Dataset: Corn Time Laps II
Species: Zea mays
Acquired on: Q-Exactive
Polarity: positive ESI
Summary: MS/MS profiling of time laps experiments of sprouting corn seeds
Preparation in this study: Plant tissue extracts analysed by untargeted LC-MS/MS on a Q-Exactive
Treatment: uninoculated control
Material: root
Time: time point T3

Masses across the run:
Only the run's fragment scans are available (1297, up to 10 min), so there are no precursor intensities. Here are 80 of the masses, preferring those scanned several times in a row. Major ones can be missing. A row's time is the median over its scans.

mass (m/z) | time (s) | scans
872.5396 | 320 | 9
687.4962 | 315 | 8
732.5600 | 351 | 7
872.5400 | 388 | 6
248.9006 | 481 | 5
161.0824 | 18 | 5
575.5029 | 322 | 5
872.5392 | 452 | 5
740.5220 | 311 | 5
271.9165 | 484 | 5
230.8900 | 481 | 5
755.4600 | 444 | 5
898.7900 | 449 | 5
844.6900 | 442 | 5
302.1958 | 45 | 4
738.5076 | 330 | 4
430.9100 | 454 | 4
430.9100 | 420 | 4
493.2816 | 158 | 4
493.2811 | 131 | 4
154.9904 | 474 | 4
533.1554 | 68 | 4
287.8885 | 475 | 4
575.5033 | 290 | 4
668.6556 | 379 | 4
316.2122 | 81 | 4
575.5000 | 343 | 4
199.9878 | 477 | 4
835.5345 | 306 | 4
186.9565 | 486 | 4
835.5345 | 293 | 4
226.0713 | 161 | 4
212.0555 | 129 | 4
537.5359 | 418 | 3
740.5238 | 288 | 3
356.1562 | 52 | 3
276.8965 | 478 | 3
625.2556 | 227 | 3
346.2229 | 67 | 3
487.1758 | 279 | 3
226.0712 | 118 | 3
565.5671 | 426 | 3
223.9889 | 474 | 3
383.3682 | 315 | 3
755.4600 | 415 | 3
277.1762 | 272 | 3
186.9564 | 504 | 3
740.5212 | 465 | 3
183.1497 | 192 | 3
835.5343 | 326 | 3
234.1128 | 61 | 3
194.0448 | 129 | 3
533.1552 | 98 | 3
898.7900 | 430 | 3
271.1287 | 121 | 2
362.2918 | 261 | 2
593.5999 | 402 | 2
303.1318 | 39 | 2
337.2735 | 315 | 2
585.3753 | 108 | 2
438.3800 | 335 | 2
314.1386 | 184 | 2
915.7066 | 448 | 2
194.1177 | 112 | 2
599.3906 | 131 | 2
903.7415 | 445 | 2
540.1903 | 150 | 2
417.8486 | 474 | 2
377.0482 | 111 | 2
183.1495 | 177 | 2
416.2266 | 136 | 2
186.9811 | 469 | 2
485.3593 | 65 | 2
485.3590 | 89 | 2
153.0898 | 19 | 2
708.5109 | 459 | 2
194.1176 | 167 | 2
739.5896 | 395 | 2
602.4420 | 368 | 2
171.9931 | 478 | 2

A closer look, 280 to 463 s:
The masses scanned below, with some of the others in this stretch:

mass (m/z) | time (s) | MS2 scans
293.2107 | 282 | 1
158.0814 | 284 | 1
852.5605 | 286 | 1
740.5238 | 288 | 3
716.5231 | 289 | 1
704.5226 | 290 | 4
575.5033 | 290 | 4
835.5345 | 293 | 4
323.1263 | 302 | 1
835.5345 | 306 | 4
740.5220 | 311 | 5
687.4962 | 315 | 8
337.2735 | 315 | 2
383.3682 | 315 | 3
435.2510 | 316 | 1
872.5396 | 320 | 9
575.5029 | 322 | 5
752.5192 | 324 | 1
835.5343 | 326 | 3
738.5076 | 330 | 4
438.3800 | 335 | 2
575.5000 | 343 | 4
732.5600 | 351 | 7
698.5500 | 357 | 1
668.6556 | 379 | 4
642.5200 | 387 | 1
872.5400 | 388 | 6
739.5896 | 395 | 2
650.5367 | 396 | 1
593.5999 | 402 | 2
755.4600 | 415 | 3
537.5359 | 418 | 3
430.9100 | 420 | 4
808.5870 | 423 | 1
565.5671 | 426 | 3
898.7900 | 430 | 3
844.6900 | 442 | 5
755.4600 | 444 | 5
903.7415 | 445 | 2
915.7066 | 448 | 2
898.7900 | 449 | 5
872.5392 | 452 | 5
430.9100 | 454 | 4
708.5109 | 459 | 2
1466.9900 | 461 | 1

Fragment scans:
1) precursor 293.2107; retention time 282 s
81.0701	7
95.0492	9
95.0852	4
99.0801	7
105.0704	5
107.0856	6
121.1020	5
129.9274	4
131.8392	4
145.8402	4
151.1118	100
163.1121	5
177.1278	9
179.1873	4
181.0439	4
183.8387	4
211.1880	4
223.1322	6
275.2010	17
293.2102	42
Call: Ion formula C18H29O3+; adduct and structure open. (p = 1.00)

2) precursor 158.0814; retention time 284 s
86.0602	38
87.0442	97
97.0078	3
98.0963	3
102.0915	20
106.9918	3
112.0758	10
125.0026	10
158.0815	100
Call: Ion formula probably C7H12NO3+. (p = 0.76)

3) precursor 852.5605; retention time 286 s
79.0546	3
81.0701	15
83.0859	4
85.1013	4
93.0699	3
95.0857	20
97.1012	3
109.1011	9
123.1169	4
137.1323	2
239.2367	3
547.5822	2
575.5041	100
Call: [M+NH4]+ of PI 34:2, C43H79O13P (rule-based lipid annotation).

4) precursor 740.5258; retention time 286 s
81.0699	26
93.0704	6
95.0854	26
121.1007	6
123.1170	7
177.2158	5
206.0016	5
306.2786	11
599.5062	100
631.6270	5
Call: [M+H]+ of PE 36:4, C41H74NO8P (rule-based lipid annotation). Only the total of carbons and double bonds is known.

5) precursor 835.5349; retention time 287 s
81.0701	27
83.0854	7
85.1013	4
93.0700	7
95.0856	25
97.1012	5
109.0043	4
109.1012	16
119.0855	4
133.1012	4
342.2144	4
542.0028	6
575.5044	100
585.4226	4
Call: C43H80O13P+; most likely C43H79O13P as [M+H]+. No structure assigned. (p = 0.98) Likely class: Glycerophospholipids.

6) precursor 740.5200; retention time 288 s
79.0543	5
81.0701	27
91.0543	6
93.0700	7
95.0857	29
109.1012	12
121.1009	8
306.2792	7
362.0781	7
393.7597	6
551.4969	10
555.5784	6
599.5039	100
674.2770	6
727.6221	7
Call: Lipid: PE 36:4 (C41H74NO8P, [M+H]+).

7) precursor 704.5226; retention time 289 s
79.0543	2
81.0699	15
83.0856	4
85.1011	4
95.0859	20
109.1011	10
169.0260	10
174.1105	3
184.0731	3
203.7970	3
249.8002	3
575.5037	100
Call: Assigned ions: 575.5037 C37H67O4+, 109.1011 C8H13+, 95.0859 C7H11+, 81.0699 C6H9+. Ion formula C38H75NO8P+; adduct and structure open. (p = 1.00)

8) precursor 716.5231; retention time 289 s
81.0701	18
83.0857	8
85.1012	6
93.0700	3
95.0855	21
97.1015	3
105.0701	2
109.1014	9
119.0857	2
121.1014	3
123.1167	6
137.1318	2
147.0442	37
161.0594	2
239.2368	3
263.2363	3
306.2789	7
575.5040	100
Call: Assigned product ions: 575.5040 C37H67O4+, 147.0442 C9H7O2+. Lipid: PE 34:2 (C39H74NO8P, [M+H]+). Sum composition; the individual chains are not resolved.

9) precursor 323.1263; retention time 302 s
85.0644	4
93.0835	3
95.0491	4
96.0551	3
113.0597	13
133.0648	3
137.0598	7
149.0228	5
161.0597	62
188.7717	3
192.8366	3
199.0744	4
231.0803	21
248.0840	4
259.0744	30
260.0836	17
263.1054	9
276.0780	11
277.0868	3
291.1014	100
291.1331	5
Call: Assigned ions: 291.1014 C19H15O3+, 161.0597 C10H9O2+. Ion formula C20H19O4+; adduct and structure open. (p = 1.00)

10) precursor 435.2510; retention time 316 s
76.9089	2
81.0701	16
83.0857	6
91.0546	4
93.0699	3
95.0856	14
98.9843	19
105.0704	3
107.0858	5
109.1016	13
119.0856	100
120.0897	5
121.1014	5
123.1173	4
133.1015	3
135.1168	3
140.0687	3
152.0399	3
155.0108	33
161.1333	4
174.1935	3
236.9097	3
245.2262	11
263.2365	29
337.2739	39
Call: Assigned product ions: 337.2739 C21H37O3+, 119.0856 C9H11+. C21H40O7P+; most likely C21H39O7P as [M+H]+. No structure assigned. (p = 0.88) Likely class: Glycerophospholipids.

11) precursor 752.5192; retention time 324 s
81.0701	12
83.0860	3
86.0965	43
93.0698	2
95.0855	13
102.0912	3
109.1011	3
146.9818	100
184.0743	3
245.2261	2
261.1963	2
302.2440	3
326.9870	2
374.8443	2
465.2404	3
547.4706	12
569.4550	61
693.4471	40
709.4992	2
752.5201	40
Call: C40H76NNaO8P+; most likely C40H76NO8P as [M+Na]+. No structure assigned. (p = 0.96) Likely class: Glycerophospholipids.

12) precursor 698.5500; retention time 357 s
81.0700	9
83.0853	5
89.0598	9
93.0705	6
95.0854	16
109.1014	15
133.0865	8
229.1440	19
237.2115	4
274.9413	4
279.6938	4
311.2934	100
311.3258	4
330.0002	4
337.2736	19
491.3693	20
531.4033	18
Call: By mass alone: 133.0865 C6H13O3+, 109.1014 C8H13+, 95.0854 C7H11+, 89.0598 C4H9O2+, 81.0700 C6H9+.

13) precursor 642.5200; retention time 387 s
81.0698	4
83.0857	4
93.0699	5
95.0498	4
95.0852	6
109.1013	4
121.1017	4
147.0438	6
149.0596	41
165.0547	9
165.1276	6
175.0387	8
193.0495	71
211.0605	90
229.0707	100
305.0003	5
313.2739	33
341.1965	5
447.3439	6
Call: By mass alone: 165.1276 C11H17O+, 95.0852 C7H11+, 93.0699 C7H9+.

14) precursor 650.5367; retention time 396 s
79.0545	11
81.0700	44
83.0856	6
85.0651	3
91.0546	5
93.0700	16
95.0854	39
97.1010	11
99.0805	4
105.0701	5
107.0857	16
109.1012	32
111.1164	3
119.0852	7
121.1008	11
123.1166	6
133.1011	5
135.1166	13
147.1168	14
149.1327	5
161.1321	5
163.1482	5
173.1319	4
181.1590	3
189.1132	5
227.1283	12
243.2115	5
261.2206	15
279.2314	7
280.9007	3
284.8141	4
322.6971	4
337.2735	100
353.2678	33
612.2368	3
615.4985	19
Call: C39H72NO6+; most likely C39H68O6 as [M+NH4]+. No structure assigned. (p = 0.96)

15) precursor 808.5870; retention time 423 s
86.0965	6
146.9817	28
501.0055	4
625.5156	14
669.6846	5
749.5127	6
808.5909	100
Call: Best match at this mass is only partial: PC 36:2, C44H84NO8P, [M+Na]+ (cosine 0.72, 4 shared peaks). Losses from the precursor: C3H9N to 749.5127. By mass alone: 86.0965 C5H12N+. Possible markers: 86.0965 (leucine or isoleucine immonium).

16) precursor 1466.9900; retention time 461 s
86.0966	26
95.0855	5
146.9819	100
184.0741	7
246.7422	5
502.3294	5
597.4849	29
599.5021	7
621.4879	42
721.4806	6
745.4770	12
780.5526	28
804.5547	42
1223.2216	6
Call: By mass alone: 95.0855 C7H11+, 86.0966 C5H12N+.

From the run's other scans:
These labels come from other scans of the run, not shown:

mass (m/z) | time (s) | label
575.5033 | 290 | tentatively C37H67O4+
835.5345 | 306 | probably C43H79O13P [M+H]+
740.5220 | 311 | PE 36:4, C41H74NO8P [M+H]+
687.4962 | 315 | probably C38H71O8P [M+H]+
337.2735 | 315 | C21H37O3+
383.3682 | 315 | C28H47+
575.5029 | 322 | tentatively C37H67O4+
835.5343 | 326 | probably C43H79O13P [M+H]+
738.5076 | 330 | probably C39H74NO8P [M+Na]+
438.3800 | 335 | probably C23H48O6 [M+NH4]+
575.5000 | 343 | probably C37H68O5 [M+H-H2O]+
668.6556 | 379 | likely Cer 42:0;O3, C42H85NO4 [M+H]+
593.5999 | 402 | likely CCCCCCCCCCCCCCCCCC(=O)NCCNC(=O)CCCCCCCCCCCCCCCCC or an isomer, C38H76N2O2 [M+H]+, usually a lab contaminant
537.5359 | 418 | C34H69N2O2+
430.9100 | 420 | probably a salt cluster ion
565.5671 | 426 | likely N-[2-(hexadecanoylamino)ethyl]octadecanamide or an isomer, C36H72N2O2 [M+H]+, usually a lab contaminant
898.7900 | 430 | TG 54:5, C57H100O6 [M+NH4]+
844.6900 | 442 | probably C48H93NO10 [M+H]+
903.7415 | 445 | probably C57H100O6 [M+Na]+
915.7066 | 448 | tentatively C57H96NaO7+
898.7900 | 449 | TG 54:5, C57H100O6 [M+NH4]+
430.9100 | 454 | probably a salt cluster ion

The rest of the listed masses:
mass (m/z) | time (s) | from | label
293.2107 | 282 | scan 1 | C18H29O3+
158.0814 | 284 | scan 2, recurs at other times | tentatively C7H12NO3+ (perhaps background, or a peak's tail)
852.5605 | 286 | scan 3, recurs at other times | PI 34:2, C43H79O13P [M+NH4]+ (perhaps background, or a peak's tail)
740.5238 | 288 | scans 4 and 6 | PE 36:4, C41H74NO8P [M+H]+
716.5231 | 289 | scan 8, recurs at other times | PE 34:2, C39H74NO8P [M+H]+ (perhaps background, or a peak's tail)
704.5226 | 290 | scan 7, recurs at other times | C38H75NO8P+ (perhaps background, or a peak's tail)
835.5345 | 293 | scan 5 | probably C43H79O13P [M+H]+
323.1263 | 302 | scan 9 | C20H19O4+
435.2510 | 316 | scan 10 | probably C21H39O7P [M+H]+
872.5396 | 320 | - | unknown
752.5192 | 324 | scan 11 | probably C40H76NO8P [M+Na]+
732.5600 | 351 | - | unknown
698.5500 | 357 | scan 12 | unknown
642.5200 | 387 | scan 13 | unknown
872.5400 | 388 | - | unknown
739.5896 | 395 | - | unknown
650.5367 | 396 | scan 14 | probably C39H68O6 [M+NH4]+
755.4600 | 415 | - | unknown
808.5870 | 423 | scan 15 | unknown
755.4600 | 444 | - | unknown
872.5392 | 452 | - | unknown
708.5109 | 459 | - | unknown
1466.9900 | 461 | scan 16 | unknown